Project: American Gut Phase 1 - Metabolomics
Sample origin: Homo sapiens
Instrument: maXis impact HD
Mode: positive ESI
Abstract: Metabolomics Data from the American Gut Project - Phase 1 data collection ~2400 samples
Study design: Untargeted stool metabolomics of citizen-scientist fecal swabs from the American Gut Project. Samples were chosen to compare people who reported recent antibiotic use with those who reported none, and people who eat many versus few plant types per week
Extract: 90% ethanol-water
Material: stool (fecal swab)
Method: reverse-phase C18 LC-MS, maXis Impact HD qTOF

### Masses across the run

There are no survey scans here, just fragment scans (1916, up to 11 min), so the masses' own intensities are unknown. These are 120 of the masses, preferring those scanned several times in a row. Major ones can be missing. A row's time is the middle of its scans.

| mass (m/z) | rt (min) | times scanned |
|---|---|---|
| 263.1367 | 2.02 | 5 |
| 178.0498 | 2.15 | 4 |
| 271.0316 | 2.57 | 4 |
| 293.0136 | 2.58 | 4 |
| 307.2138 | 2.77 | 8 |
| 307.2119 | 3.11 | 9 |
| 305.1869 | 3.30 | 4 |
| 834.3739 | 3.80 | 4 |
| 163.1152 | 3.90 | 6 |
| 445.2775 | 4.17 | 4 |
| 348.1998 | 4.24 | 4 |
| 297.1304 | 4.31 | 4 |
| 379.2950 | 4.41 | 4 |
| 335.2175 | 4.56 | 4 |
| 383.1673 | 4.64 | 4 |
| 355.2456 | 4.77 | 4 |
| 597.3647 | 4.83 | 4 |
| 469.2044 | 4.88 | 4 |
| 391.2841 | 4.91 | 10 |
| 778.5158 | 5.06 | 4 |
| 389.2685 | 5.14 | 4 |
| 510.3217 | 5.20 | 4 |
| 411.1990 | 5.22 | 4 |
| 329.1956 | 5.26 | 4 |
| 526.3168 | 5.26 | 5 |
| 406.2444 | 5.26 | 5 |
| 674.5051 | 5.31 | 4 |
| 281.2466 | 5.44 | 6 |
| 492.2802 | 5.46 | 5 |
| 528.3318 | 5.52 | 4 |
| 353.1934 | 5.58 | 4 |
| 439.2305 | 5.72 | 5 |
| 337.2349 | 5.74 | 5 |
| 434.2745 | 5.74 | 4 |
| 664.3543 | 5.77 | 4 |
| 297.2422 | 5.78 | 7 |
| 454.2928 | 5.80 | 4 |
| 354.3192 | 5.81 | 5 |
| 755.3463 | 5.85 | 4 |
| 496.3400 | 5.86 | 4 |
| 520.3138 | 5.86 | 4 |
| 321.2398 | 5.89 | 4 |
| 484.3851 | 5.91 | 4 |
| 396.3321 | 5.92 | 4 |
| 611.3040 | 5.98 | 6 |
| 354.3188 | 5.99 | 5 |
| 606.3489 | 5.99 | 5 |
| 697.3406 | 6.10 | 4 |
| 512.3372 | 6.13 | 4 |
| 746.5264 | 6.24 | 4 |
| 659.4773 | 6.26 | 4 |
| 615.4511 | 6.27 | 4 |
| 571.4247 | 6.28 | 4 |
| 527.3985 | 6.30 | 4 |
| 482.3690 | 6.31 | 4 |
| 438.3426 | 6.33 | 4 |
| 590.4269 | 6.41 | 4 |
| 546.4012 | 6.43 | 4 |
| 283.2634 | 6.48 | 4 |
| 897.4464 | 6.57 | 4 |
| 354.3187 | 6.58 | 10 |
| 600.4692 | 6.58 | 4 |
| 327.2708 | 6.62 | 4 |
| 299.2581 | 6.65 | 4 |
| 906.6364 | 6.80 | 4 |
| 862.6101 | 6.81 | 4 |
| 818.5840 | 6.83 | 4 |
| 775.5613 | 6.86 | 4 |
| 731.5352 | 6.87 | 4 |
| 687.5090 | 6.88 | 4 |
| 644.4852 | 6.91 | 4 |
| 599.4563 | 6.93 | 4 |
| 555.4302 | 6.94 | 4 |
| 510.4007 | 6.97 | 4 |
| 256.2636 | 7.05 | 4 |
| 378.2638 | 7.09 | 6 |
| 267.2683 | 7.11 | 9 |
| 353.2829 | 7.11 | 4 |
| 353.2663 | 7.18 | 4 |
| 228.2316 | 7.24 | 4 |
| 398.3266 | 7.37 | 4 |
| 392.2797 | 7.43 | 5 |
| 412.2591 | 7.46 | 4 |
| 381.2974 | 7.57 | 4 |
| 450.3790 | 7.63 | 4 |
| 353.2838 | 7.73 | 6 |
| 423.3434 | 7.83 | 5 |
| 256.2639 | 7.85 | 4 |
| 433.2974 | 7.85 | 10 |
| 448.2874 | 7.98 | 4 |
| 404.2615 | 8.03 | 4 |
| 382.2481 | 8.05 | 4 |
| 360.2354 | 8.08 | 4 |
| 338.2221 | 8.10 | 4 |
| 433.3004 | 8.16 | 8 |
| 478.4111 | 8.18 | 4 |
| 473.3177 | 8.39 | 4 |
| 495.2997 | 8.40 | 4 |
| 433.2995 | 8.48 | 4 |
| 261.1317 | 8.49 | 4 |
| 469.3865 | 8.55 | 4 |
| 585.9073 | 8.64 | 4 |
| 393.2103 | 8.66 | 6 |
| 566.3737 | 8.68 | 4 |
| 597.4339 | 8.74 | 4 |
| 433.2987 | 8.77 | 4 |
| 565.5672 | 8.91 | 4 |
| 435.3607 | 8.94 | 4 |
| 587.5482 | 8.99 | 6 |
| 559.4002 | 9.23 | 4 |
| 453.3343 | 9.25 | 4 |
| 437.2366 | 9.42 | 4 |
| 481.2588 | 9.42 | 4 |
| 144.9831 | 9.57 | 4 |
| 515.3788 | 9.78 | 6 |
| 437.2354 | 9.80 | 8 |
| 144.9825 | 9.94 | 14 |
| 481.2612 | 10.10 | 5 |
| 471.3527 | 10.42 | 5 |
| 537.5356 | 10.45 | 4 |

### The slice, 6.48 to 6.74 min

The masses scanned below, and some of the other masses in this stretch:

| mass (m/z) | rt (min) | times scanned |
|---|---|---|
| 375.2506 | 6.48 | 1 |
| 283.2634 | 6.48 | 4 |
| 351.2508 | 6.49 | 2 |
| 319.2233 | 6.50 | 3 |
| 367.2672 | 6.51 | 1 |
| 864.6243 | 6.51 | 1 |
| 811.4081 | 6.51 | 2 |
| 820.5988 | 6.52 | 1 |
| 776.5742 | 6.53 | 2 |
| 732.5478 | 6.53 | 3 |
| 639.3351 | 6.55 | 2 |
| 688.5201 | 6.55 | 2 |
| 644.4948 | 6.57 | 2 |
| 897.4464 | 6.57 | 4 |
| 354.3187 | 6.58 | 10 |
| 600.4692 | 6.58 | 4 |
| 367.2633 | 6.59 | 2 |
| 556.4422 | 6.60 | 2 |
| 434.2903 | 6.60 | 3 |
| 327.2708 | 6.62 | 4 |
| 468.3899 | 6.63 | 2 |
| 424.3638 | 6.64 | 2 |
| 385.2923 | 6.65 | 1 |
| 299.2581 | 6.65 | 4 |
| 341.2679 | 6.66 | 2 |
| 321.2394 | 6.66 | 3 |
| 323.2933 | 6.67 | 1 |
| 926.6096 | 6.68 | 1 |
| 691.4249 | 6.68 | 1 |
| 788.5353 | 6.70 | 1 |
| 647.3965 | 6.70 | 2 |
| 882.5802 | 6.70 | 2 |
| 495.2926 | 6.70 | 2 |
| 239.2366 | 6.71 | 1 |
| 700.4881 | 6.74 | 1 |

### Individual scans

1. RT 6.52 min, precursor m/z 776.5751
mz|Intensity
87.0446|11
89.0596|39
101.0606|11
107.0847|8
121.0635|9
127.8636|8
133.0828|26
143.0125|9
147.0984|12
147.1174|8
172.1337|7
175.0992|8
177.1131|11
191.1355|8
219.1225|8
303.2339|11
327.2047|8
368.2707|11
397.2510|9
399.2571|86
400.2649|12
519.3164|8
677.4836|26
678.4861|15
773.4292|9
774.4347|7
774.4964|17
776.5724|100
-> [M+NH4]+ of C38H78O14; a weak lead is CCCCCCCCCCCCOCCOCCOCCOCCOCCOCCOCCOCCOCCOCCOCCOCCOCCO or something close to it. This scan alone may not settle the call. (p = 0.61).
Assigned peaks: 87.0446 C4H7O2+ | 89.0596 C4H9O2+ | 107.0847 C8H11+ | 147.1174 C11H15+ | 172.1337 C9H18NO2+ | 219.1225 C10H19O5+ | 368.2707 C25H36O2+• | 397.2510 C29H33O+ | 399.2571 C18H39O9+ | 400.2649 C28H34NO+ | 677.4836 C36H69O11+ | 776.5724 C38H82NO14+ (precursor)

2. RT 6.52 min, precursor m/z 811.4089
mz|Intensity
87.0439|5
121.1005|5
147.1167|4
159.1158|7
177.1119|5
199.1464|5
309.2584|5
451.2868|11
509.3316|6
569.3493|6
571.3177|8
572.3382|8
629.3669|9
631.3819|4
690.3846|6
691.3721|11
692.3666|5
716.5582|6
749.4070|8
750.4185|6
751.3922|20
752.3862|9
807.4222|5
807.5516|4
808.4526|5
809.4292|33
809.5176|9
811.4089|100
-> Best ion formula, uncertain: C41H63O16+. (p = 0.58).
Assigned peaks: 87.0439 C4H7O2+ | 121.1005 C9H13+ | 147.1167 C11H15+ | 159.1158 C12H15+ | 177.1119 C8H17O4+ | 309.2584 C23H33+ | 451.2868 C22H43O9+ | 509.3316 C25H49O10+ | 629.3669 C36H53O9+ | 631.3819 C36H55O9+ | 690.3846 C34H58O14+• | 749.4070 C40H61O13+ | 750.4185 C40H62O13+• | 751.3922 C39H59O14+ | 811.4089 C41H63O16+ (precursor)

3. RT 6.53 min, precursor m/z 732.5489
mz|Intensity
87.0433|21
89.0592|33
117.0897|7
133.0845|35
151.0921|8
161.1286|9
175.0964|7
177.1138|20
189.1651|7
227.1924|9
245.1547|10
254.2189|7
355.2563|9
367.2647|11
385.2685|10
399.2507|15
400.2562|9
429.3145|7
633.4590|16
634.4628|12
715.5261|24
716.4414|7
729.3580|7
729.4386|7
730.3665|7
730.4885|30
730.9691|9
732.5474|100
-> Best ion formula, uncertain: C36H78NO13+. This scan alone may not settle the call.

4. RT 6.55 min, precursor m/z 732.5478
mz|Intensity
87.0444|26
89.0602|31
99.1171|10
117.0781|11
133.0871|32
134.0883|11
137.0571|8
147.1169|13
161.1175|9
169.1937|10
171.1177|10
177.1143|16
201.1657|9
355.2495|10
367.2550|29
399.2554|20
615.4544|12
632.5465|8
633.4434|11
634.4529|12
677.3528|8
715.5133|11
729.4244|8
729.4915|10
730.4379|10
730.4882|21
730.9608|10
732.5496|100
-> Best ion formula, uncertain: C36H78NO13+.

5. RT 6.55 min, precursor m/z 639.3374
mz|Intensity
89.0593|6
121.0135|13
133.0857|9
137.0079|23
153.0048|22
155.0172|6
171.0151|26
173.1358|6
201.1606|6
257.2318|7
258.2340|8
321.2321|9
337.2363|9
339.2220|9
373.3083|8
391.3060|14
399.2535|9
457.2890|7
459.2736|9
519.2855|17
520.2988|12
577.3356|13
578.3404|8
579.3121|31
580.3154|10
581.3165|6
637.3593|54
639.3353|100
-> Best ion formula, uncertain: C31H52NaO12+. This scan alone may not settle the call.

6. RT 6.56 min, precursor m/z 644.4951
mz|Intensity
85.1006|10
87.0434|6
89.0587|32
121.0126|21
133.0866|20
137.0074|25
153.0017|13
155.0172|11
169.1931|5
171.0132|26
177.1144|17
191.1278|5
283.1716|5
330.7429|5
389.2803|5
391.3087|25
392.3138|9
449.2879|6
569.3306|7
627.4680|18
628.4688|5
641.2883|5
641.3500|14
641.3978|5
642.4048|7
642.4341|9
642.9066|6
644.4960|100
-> Best ion formula, uncertain: C32H70NO11+. (p = 0.75). Likely class: Organooxygen compounds.
Assigned peaks: 85.1006 C6H13+ | 87.0434 C4H7O2+ | 89.0587 C4H9O2+ | 121.0126 C3H5O5+ | 133.0866 C6H13O3+ | 137.0074 C3H5O6+ | 177.1144 C11H15NO+• | 191.1278 C9H19O4+ | 627.4680 C32H67O11+ | 644.4960 C32H70NO11+ (precursor)

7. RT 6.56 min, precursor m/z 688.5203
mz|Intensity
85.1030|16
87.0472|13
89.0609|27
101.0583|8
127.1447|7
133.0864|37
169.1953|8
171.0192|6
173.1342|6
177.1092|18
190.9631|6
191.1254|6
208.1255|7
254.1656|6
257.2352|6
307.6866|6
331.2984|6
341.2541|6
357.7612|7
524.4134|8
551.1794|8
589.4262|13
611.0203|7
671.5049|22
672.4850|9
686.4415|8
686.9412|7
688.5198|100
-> Best ion formula, uncertain: C34H74NO12+.

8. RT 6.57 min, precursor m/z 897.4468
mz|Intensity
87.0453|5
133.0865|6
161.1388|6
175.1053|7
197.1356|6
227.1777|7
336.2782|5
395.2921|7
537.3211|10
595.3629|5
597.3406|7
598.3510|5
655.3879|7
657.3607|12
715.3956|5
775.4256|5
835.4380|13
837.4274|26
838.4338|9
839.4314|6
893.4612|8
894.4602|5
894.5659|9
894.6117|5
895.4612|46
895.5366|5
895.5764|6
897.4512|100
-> Mass differences fit C2H4O2 to 837.4274. Small ions: 161.1388 C6H17N4O+, 133.0865 C6H13O3+.

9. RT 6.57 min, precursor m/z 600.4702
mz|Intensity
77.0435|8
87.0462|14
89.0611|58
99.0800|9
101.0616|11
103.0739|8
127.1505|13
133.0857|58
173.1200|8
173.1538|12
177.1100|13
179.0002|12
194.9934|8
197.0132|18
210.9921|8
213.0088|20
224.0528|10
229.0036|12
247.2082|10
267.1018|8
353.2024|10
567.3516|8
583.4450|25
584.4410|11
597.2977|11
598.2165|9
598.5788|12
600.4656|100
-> [M+NH4]+ of C30H62O10; a weak lead is Polidocanol, CCCCCCCCCCCCOCCOCCOCCOCCOCCOCCOCCOCCOCCO or something close to it.

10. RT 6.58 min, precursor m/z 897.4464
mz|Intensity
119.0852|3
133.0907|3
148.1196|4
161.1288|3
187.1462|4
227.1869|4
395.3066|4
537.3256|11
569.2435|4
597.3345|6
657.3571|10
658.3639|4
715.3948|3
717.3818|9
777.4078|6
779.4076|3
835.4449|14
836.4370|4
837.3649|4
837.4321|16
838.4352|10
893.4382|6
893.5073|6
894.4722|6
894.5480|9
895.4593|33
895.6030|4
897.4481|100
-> Best ion formula, uncertain: C43H70NaO18+. This scan alone may not settle the call.

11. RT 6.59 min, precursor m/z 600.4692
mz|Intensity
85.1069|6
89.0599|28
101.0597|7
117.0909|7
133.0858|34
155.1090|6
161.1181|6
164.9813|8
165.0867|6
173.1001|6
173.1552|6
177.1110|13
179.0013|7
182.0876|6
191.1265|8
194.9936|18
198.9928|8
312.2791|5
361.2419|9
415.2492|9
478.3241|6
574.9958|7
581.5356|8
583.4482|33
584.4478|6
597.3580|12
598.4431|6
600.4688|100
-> [M+NH4]+ of C30H62O10; a weak lead is Polidocanol, CCCCCCCCCCCCOCCOCCOCCOCCOCCOCCOCCOCCOCCO or something close to it.

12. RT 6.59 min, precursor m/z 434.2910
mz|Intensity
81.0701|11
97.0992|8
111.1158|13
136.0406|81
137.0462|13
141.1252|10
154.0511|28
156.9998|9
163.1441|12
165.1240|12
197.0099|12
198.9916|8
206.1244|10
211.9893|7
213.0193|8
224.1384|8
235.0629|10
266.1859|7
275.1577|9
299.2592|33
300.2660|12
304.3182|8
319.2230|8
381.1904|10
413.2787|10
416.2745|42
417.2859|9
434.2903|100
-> Best ion formula, uncertain: C25H40NO5+.

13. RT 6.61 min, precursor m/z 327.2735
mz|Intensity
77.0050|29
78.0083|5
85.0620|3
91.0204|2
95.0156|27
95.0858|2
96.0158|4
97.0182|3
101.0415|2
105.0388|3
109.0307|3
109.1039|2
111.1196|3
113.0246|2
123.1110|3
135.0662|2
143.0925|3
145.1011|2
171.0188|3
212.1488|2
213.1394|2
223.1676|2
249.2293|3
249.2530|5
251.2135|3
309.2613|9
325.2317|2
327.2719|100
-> Mass differences fit H2O to 309.2613. Small ions: 95.0858 C7H11+.

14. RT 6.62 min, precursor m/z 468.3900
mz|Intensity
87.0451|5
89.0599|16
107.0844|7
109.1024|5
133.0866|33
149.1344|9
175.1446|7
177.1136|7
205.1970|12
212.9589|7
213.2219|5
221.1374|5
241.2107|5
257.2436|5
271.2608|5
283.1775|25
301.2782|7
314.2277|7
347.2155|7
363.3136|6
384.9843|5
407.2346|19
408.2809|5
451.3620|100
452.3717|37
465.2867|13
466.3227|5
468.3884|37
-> Likely formula C24H50O7 ([M+NH4]+, ion C24H54NO7+). This scan alone may not settle the call. (p = 0.70).
Ranked candidates for C24H50O7 [M+NH4]+: 0.24 Hexaethylene glycol monododecyl ether, CCCCCCCCCCCCOCCOCCOCCOCCOCCOCCO | 0.76 something else
Assigned peaks: 107.0844 C8H11+ | 213.2219 C14H29O+ | 451.3620 C24H51O7+ | 468.3884 C24H54NO7+ (precursor)

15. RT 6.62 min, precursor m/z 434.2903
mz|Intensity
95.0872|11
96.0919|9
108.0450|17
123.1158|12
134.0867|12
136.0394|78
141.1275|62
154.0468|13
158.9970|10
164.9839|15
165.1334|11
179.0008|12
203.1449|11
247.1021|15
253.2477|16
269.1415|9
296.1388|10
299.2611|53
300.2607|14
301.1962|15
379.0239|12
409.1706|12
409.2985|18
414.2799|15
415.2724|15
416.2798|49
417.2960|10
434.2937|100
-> Candidate ion formulas, none certain: C25H40NO5+ 0.93. If C25H40NO5+: fragments: 416.2798 C25H38NO4+, 301.1962 C23H25+, 141.1275 C9H17O+, 136.0394 C7H6NO2+, 123.1158 C9H15+, 108.0450 C6H6NO+. Mass differences fit H2O to 416.2798.

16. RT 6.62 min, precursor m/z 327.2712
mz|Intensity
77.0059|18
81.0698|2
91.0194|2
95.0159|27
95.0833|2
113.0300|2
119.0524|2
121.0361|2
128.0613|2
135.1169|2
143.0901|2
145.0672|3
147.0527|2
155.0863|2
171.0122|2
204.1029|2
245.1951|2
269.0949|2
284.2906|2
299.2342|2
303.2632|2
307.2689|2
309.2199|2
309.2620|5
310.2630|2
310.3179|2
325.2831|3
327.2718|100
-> Small ions: 81.0698 C6H9+.

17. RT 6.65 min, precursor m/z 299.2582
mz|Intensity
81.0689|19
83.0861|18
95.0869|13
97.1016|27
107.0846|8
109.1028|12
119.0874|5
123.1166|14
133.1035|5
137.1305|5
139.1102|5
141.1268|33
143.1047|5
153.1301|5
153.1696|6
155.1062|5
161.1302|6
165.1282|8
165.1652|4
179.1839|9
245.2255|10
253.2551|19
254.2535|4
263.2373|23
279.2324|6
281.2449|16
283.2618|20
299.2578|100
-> Likely formula C18H34O3 ([M+H]+, ion C18H35O3+).

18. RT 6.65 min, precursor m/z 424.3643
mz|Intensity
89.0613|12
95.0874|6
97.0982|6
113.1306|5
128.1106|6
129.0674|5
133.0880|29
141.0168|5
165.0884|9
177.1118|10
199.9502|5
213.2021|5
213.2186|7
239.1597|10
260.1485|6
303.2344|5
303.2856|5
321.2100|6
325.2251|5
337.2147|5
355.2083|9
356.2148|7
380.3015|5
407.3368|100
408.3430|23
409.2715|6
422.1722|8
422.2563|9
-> Best ion formula, uncertain: C22H50NO6+. This scan alone may not settle the call. (p = 0.71).
Assigned peaks: 380.3015 C19H42NO6+ | 407.3368 C22H47O6+

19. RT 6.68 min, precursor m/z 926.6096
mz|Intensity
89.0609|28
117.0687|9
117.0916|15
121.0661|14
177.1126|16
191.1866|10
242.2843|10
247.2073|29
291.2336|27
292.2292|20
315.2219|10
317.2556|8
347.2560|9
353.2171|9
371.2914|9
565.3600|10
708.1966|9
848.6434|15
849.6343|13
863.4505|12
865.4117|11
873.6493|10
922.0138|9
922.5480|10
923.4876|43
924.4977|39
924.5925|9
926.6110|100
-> Small ions: 117.0916 C6H13O2+.

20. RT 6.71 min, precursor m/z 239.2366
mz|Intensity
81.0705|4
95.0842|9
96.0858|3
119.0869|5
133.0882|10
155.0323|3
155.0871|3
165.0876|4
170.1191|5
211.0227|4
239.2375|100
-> Best ion formula, uncertain: C16H31O+. May be an in-source fragment.

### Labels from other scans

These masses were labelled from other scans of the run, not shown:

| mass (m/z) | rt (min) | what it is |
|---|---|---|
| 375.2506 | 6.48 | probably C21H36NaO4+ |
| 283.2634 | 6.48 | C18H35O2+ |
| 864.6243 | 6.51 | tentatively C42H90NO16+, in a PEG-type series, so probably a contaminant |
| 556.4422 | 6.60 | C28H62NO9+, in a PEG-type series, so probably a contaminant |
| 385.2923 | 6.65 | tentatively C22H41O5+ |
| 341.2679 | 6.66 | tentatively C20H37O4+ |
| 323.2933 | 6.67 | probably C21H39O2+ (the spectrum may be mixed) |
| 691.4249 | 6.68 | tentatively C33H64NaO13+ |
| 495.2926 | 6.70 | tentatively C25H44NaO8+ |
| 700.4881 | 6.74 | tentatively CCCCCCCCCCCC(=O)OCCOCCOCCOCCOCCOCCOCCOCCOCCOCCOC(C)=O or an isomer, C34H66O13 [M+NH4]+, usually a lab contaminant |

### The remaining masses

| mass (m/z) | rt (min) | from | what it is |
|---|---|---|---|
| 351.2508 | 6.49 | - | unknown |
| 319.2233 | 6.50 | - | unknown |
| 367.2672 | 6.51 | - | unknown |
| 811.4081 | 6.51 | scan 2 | tentatively C41H63O16+ |
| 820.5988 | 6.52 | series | probably an ethoxylated polymer, one of a series 44.026 Da apart in neutral mass |
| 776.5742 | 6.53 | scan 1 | tentatively CCCCCCCCCCCCOCCOCCOCCOCCOCCOCCOCCOCCOCCOCCOCCOCCOCCO or an isomer, C38H78O14 [M+NH4]+, usually a lab contaminant |
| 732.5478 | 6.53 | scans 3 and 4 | tentatively C36H78NO13+, in a PEG-type series, so probably a contaminant |
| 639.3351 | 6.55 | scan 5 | tentatively C31H52NaO12+ |
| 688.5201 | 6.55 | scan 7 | tentatively C34H74NO12+, in a PEG-type series, so probably a contaminant |
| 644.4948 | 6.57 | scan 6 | tentatively C32H70NO11+, in a PEG-type series, so probably a contaminant |
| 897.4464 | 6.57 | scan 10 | tentatively C43H70NaO18+ |
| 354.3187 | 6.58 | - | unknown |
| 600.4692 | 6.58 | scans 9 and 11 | tentatively Polidocanol or an isomer, C30H62O10 [M+NH4]+, usually a lab contaminant |
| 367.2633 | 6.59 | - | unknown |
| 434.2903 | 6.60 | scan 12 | tentatively C25H40NO5+ |
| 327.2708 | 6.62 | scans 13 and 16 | unknown |
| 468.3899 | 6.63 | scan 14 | probably C24H50O7 [M+NH4]+ |
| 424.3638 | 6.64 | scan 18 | tentatively C22H50NO6+ |
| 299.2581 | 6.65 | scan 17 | probably C18H34O3 [M+H]+ |
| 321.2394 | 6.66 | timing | probably [M+Na]+ of the molecule that gives 299.2581 (C18H34O3) |
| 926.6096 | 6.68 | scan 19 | unknown |
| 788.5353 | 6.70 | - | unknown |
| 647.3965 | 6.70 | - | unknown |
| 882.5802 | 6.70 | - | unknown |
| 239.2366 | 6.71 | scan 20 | tentatively C16H31O+ |

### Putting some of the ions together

- At 6.65 min, 2 masses probably come from one molecule, C18H34O3: 299.2581 [M+H]+ and 321.2394 [M+Na]+.